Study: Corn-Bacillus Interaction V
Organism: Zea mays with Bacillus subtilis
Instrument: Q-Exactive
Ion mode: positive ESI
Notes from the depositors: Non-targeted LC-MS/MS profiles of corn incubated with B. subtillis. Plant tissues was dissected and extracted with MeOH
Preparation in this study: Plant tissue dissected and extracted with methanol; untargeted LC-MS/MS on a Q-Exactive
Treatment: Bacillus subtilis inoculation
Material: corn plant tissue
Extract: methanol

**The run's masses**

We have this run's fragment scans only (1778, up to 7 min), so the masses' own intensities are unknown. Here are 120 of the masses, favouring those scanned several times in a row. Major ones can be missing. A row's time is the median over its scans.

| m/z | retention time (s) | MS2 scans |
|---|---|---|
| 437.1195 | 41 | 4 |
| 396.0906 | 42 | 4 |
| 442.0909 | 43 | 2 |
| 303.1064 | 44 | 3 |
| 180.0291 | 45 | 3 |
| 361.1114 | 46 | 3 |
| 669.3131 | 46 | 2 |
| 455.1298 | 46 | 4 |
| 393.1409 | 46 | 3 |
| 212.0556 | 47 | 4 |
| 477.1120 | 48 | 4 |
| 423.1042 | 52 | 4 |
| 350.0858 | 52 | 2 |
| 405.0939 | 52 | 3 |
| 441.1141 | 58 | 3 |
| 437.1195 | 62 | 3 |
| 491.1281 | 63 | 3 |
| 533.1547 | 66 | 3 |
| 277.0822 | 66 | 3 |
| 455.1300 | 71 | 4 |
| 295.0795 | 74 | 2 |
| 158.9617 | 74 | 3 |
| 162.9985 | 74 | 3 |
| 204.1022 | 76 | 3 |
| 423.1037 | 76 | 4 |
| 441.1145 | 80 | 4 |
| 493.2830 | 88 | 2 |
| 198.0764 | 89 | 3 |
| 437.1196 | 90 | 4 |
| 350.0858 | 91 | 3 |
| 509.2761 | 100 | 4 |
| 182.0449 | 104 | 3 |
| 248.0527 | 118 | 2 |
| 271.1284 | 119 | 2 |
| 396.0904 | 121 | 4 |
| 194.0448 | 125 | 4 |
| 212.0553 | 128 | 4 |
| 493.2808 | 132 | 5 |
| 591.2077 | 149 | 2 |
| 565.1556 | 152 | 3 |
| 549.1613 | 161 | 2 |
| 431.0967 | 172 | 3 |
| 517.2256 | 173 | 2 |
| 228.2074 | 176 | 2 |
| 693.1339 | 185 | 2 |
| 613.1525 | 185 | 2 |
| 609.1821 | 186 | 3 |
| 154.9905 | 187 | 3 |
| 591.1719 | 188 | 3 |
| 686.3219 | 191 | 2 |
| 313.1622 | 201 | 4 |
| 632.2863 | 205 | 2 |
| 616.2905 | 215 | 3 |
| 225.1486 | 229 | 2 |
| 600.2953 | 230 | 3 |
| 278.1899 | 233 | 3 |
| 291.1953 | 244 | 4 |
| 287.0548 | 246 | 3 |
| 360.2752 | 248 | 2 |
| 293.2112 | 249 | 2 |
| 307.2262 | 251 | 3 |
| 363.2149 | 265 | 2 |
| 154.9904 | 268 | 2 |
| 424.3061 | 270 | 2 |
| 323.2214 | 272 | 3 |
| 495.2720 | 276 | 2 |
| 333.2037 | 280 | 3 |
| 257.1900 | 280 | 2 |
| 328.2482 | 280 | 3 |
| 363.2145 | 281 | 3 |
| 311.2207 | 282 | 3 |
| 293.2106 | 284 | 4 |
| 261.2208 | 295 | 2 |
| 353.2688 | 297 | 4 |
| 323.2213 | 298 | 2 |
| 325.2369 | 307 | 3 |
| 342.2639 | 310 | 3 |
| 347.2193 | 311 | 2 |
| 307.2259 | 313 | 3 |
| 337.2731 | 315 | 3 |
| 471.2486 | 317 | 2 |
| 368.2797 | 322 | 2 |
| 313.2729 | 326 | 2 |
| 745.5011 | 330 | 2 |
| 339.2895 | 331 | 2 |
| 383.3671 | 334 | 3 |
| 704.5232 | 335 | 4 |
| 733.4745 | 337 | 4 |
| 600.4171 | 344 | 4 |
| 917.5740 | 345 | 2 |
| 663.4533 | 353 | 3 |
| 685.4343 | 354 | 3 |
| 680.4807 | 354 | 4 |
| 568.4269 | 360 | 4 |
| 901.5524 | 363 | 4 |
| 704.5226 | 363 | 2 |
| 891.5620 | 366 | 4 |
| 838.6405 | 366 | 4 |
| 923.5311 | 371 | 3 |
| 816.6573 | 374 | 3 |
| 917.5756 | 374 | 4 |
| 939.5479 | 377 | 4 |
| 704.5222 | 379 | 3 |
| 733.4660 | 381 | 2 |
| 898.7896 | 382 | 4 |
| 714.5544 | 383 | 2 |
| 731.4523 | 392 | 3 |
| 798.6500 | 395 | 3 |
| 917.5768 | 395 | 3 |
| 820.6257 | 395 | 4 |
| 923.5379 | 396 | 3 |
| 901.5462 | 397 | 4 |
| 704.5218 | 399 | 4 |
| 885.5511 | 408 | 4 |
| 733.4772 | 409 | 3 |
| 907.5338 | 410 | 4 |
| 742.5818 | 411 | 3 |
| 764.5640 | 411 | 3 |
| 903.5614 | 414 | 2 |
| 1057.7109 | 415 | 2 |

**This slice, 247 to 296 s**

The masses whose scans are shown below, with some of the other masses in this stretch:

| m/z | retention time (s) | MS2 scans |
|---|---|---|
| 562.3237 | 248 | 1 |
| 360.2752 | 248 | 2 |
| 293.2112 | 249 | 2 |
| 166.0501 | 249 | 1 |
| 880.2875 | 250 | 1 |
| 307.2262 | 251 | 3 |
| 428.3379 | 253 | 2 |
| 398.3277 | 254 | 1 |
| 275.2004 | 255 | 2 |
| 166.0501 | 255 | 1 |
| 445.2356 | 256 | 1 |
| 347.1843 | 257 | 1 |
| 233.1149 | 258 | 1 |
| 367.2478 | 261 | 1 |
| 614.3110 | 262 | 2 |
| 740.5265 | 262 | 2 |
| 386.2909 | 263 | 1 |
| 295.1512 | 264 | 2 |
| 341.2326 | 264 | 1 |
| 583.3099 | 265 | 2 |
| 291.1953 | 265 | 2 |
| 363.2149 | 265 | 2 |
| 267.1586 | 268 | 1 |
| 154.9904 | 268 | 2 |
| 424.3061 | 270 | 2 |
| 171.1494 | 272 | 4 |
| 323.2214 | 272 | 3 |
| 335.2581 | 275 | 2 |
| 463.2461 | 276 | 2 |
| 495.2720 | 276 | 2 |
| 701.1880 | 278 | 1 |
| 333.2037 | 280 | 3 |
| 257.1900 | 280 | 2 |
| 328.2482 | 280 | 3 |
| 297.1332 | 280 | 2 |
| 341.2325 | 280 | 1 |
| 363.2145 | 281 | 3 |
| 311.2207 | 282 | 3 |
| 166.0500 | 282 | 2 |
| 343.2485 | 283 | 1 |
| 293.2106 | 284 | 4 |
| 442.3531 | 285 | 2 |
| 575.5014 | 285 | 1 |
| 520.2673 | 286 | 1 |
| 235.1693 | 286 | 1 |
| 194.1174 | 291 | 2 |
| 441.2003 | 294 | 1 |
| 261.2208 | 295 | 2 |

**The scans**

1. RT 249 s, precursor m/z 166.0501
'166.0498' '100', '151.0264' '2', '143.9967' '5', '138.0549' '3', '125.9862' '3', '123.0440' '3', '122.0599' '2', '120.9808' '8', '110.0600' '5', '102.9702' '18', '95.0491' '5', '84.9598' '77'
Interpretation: Probably not a sample metabolite as such: calcium adduct ion, CaC2H12N3O3+.

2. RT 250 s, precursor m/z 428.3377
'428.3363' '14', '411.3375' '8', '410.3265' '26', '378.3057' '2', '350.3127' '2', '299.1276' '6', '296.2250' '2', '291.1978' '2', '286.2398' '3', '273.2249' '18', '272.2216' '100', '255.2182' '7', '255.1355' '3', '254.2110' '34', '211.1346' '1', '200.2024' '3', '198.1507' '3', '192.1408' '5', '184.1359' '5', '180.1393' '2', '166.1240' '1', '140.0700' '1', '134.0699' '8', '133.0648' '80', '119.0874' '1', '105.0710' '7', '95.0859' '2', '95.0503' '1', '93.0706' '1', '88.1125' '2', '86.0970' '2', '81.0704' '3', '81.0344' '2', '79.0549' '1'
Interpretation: Best ion formula, uncertain: C24H46NO5+. This scan alone may not settle the call.
Assigned peaks:
428.3363 = precursor
410.3265 = C24H44NO4+ (H2O lost)
272.2216 = C15H30NO3+
254.2110 = C15H28NO2+
133.0648 = C9H9O+

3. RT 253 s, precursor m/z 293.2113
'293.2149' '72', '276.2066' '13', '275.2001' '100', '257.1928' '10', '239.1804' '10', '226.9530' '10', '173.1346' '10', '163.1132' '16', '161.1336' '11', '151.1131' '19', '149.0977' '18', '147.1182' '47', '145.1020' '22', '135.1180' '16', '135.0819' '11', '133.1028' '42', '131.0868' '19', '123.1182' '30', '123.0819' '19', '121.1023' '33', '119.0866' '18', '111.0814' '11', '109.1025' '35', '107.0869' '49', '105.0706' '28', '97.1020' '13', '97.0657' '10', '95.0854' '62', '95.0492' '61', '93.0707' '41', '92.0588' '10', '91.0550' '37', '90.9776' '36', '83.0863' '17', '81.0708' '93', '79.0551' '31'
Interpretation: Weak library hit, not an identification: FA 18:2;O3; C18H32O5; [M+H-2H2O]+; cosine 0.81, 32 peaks. Tentative formulas, best first: C18H29O3+, score 0.93. Assuming C18H29O3+: peaks explained: 275.2001 C18H27O2+, 239.1804 C18H23+, 145.1020 C11H13+, 111.0814 C7H11O+, 105.0706 C8H9+, 97.1020 C7H13+, 97.0657 C6H9O+, 95.0854 C7H11+, 95.0492 C6H7O+, 93.0707 C7H9+, 91.0550 C7H7+, 83.0863 C6H11+, 81.0708 C6H9+, 79.0551 C6H7+. Losses from the precursor: H2O to 275.2001, 3 H2O to 239.1804.

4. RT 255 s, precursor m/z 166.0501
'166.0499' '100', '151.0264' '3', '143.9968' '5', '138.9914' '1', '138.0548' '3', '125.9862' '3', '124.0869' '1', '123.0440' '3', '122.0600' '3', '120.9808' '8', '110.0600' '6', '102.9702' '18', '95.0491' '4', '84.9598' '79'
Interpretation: Probably not a sample metabolite as such: calcium adduct ion, CaC2H12N3O3+.

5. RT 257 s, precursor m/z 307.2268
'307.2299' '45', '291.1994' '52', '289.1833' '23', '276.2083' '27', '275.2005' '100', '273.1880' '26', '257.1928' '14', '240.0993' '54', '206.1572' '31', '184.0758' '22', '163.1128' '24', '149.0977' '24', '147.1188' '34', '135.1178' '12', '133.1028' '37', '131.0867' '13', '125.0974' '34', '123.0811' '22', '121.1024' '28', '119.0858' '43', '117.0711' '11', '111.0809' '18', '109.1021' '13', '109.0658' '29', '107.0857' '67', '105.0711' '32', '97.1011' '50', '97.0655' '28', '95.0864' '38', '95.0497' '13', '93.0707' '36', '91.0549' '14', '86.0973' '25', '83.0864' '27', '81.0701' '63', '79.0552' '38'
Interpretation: Losses from the precursor: CH4O to 275.2005. Small ions: 163.1128 C11H15O+, 135.1178 C10H15+, 123.0811 C8H11O+, 119.0858 C9H11+, 111.0809 C7H11O+, 109.1021 C8H13+, 109.0658 C7H9O+, 107.0857 C8H11+, 97.1011 C7H13+, 97.0655 C6H9O+, 95.0864 C7H11+, 95.0497 C6H7O+, 93.0707 C7H9+, 91.0549 C7H7+, 86.0973 C5H12N+, 83.0864 C6H11+, 81.0701 C6H9+, 79.0552 C6H7+.

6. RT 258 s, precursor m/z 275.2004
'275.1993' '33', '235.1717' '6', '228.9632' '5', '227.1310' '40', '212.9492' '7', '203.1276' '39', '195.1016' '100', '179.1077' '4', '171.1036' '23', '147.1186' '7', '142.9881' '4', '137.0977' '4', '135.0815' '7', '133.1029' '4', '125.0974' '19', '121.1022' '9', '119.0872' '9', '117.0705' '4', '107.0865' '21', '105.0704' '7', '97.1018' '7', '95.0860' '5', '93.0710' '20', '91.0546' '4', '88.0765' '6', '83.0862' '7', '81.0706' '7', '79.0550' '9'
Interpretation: Best ion formula, uncertain: C18H27O2+.

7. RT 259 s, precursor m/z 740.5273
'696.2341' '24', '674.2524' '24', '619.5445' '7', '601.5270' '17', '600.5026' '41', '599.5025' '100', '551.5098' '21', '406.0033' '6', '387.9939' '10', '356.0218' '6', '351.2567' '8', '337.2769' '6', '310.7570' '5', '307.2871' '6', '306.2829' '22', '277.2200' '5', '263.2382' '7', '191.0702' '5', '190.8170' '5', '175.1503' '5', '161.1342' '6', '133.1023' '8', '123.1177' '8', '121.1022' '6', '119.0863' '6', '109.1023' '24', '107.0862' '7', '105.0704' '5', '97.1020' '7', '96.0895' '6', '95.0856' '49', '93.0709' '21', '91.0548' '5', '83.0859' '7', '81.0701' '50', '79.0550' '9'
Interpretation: C41H75NO8P+; most likely C41H74NO8P as [M+H]+. No structure assigned. Likely class: Glycerophospholipids.
Assigned peaks:
599.5025 = C39H67O4+
263.2382 = C18H31O+
191.0702 = C11H11O3+
123.1177 = C9H15+
121.1022 = C9H13+
119.0863 = C9H11+
107.0862 = C8H11+
105.0704 = C8H9+
97.1020 = C7H13+
95.0856 = C7H11+
91.0548 = C7H7+
83.0859 = C6H11+
81.0701 = C6H9+
79.0550 = C6H7+

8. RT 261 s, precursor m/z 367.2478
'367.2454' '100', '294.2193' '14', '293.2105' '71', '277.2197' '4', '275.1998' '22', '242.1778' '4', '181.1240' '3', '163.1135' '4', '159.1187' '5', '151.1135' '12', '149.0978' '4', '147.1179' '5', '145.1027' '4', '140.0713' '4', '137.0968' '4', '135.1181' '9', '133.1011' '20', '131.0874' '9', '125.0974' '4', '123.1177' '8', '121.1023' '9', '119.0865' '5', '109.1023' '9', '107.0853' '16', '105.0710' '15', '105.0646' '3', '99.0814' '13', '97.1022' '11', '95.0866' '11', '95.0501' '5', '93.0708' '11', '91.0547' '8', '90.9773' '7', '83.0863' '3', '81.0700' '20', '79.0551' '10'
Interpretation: The ion is C21H35O5+.
Assigned peaks:
367.2454 = precursor
294.2193 = C18H30O3+•
293.2105 = C18H29O3+ (C3H6O2 lost)
275.1998 = C18H27O2+ (C3H8O3 lost)
137.0968 = C9H13O+
133.1011 = C10H13+
123.1177 = C9H15+
119.0865 = C9H11+
107.0853 = C8H11+
99.0814 = C6H11O+
97.1022 = C7H13+
95.0866 = C7H11+
95.0501 = C6H7O+
93.0708 = C7H9+
91.0547 = C7H7+
83.0863 = C6H11+
81.0700 = C6H9+
79.0551 = C6H7+

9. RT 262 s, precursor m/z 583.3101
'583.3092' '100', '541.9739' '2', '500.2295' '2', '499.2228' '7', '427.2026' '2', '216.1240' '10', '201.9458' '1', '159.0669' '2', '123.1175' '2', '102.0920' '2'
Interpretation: Best ion formula, uncertain: C28H48NaO11+. Another ion of the same compound would help confirm this.

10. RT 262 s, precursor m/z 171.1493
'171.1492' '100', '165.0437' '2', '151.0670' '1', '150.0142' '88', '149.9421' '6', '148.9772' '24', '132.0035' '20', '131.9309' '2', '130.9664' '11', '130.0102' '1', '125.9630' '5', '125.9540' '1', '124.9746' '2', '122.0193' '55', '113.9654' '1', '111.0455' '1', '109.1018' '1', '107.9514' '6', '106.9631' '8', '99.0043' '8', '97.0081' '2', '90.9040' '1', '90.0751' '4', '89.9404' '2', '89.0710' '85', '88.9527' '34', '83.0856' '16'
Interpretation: Best ion formula, uncertain: C9H19N2O+. The call may need more than this one scan. Much of the strong signal is not assigned to this ion.

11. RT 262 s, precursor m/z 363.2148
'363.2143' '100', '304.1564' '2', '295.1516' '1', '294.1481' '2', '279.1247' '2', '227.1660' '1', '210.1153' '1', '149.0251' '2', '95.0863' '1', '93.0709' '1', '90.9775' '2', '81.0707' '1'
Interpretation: Small ions: 95.0863 C7H11+, 93.0709 C7H9+, 81.0707 C6H9+.

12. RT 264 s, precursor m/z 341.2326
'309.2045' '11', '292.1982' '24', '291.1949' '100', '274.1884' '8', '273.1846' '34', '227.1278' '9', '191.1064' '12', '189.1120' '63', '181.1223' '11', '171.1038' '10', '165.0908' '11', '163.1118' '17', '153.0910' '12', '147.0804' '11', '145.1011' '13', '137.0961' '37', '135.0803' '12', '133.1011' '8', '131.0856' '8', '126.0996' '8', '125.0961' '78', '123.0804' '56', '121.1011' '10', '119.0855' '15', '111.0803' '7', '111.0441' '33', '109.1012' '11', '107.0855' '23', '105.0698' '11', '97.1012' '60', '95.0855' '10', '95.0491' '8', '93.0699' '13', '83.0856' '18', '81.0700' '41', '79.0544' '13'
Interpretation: Tentatively the lipid FA 18:3;O3 methyl ester (C19H32O5, [M+H]+).
Assigned peaks:
309.2045 = C18H29O4+ (CH4O lost)
291.1949 = C18H27O3+
273.1846 = C18H25O2+
227.1278 = C12H19O4+
189.1120 = C9H17O4+
181.1223 = C11H17O2+
165.0908 = C10H13O2+
163.1118 = C11H15O+
153.0910 = C9H13O2+
147.0804 = C10H11O+
145.1011 = C11H13+
137.0961 = C9H13O+
135.0803 = C9H11O+
133.1011 = C10H13+
131.0856 = C10H11+
125.0961 = C8H13O+
123.0804 = C8H11O+
121.1011 = C9H13+
119.0855 = C9H11+
111.0803 = C7H11O+
111.0441 = C6H7O2+
109.1012 = C8H13+
107.0855 = C8H11+
105.0698 = C8H9+
97.1012 = C7H13+
95.0855 = C7H11+
95.0491 = C6H7O+
93.0699 = C7H9+
83.0856 = C6H11+
81.0700 = C6H9+
79.0544 = C6H7+

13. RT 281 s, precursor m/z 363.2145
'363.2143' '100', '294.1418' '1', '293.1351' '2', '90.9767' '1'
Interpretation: Best ion formula, uncertain: C19H32NaO5+.
Structure candidates for C19H32O5 [M+Na]+, most likely first:
CC(C)=CCC(O)C(C)CCCC1(C)OCC2(C(=O)O)CCC1O2 (14%)
not listed (86%)
Assigned peaks:
363.2143 = precursor
293.1351 = C14H22NaO5+ (C5H10 lost)

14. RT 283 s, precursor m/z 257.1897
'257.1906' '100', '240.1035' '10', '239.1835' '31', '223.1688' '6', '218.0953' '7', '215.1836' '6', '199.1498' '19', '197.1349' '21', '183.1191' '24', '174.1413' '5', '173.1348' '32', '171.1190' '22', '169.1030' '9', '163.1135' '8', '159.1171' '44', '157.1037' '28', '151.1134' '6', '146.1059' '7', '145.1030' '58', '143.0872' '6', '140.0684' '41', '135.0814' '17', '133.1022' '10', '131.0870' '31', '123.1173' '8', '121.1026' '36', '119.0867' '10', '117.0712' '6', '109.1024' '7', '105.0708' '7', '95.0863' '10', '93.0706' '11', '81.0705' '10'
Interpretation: The ion is C18H25O+. This scan alone may not settle the call.

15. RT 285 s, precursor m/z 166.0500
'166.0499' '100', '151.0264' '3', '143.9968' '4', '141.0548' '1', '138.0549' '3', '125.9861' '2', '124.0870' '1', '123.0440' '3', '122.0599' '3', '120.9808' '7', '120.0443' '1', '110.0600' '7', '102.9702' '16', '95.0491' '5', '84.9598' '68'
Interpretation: Probably not a sample metabolite as such: calcium adduct ion, CaC2H12N3O3+.

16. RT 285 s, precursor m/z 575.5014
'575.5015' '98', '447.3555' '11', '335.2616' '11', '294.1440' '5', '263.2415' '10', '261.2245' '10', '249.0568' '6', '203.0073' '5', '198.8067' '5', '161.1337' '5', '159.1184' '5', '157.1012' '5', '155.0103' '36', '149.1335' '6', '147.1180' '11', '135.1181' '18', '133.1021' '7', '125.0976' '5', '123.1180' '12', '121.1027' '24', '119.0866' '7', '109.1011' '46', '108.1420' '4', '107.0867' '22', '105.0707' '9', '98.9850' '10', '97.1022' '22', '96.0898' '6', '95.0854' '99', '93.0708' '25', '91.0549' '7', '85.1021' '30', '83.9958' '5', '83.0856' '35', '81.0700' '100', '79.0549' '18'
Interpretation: Small ions: 149.1335 C11H17+, 133.1021 C10H13+, 119.0866 C9H11+, 109.1011 C8H13+, 105.0707 C8H9+, 97.1022 C7H13+, 95.0854 C7H11+, 93.0708 C7H9+, 91.0549 C7H7+, 85.1021 C6H13+, 83.0856 C6H11+, 81.0700 C6H9+, 79.0549 C6H7+.

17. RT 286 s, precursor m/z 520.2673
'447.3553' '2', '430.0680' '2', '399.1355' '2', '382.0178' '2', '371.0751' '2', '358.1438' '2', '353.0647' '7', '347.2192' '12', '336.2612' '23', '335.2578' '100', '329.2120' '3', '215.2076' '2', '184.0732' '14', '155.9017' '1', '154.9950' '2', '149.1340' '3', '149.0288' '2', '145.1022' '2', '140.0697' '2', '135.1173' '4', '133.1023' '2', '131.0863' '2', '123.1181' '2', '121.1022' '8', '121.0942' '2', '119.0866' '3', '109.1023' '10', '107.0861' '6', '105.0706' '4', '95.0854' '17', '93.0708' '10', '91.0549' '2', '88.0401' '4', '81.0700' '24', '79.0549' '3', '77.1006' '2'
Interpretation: C24H43NO9P+; most likely C24H42NO9P as [M+H]+. No structure assigned. Likely class: Glycerophospholipids.
Assigned peaks:
335.2578 = C21H35O3+
184.0732 = C5H15NO4P+
135.1173 = C10H15+
121.1022 = C9H13+
107.0861 = C8H11+
95.0854 = C7H11+
93.0708 = C7H9+
81.0700 = C6H9+

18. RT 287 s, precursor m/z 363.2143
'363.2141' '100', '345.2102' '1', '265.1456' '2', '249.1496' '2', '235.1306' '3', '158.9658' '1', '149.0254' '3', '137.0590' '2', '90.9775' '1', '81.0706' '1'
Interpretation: C19H32NaO5+; most likely C19H32O5 as [M+Na]+. No structure assigned.
Assigned peaks:
363.2141 = precursor
249.1496 = C15H21O3+
235.1306 = C12H20NaO3+
137.0590 = C8H9O2+
81.0706 = C6H9+

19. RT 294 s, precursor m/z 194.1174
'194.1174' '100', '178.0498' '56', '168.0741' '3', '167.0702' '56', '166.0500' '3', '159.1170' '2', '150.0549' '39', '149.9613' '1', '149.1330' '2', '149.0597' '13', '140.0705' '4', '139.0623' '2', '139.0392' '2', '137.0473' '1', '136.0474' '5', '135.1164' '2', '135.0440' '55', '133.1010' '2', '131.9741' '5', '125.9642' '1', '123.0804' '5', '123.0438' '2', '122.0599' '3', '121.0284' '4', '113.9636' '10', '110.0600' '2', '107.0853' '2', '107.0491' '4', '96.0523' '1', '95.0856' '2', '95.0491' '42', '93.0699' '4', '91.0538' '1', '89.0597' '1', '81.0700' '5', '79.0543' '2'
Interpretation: The ion is C11H16NO2+.
Assigned peaks:
194.1174 = precursor
150.0549 = C8H8NO2+ (C3H8 lost)
149.0597 = C9H9O2+ (C2H7N lost)
140.0705 = C7H10NO2+ (C4H6 lost)
135.0440 = C8H7O2+ (C3H9N lost)
123.0804 = C8H11O+ (C3H5NO lost)
122.0599 = C7H8NO+ (C4H8O lost)
121.0284 = C7H5O2+ (C4H11N lost)
107.0491 = C7H7O+ (C4H9NO lost)
95.0491 = C6H7O+ (C5H9NO lost)
93.0699 = C7H9+
81.0700 = C6H9+

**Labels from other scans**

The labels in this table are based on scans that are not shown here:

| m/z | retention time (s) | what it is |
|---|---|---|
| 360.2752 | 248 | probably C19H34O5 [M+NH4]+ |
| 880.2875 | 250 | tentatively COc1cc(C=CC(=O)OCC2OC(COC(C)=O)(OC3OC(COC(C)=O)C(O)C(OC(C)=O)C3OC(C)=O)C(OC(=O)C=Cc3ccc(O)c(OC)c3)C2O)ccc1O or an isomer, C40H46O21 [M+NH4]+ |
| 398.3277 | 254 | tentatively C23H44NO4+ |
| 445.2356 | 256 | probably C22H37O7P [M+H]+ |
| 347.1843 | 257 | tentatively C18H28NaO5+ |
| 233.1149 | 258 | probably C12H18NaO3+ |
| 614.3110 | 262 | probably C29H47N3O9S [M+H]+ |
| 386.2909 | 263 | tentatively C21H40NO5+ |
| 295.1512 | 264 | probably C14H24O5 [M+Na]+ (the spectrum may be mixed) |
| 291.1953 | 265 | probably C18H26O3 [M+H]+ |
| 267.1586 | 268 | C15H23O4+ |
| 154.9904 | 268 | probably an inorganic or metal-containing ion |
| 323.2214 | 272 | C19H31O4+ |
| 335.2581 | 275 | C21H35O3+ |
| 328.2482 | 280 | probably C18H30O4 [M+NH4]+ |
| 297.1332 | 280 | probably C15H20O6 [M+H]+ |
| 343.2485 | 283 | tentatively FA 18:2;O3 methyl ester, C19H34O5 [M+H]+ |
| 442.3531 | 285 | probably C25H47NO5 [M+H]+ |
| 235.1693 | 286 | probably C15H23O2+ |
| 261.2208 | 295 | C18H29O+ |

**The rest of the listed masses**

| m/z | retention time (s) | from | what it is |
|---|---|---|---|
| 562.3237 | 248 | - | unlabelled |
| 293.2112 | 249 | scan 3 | unlabelled |
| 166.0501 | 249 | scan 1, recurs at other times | probably a calcium adduct ion (perhaps background, or a peak's tail) |
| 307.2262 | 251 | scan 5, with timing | probably [M+H-2H2O]+ of the molecule that gives 360.2752 (C19H34O5) |
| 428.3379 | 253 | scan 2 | tentatively C24H46NO5+ |
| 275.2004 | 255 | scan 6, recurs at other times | tentatively C18H27O2+ (perhaps background, or a peak's tail) |
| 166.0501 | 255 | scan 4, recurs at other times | probably a calcium adduct ion (perhaps background, or a peak's tail) |
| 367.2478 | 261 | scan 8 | C21H35O5+ |
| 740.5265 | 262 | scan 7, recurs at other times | probably C41H74NO8P [M+H]+ (perhaps background, or a peak's tail) |
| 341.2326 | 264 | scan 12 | tentatively FA 18:3;O3 methyl ester, C19H32O5 [M+H]+ |
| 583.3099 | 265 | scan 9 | tentatively C28H48NaO11+ |
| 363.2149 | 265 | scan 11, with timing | probably [M+Na]+ of the molecule that gives 341.2326 (tentatively FA 18:3;O3 methyl ester) |
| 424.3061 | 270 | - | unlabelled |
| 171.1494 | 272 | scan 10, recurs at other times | tentatively C9H19N2O+ (the spectrum may be mixed) (perhaps background, or a peak's tail) |
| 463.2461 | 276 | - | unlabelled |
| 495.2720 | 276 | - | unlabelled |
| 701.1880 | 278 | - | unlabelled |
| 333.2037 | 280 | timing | probably [M+Na]+ of the molecule that gives 328.2482 (C18H30O4) |
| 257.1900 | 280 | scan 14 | probably C18H25O+ |
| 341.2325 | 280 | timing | probably [M+H]+ of the molecule that gives 363.2145 (C19H32O5) |
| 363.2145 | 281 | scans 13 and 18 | probably C19H32O5 [M+Na]+ |
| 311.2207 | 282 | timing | probably [M+H]+ of the molecule that gives 328.2482 (C18H30O4) |
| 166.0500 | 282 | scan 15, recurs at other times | probably a calcium adduct ion (perhaps background, or a peak's tail) |
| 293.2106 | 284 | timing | probably [M+H-H2O]+ of the molecule that gives 328.2482 (C18H30O4) |
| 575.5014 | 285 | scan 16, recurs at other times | unlabelled (perhaps background, or a peak's tail) |
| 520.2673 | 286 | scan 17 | probably C24H42NO9P [M+H]+ |
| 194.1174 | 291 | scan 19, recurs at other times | C11H16NO2+ (perhaps background, or a peak's tail) |
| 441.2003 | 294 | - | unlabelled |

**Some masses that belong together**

- At 248 s, 2 masses probably come from one molecule, C19H34O5: 360.2752 [M+NH4]+ and 307.2262 [M+H-2H2O]+.
- At 264 s, 2 masses probably come from one molecule, tentatively FA 18:3;O3 methyl ester (C19H32O5): 341.2326 [M+H]+ and 363.2149 [M+Na]+.
- At 280 s, 4 masses probably come from one molecule, C18H30O4: 328.2482 [M+NH4]+, 311.2207 [M+H]+, 333.2037 [M+Na]+ and 293.2106 [M+H-H2O]+.
- At 281 s, 2 masses probably come from one molecule, C19H32O5: 363.2145 [M+Na]+ and 341.2325 [M+H]+.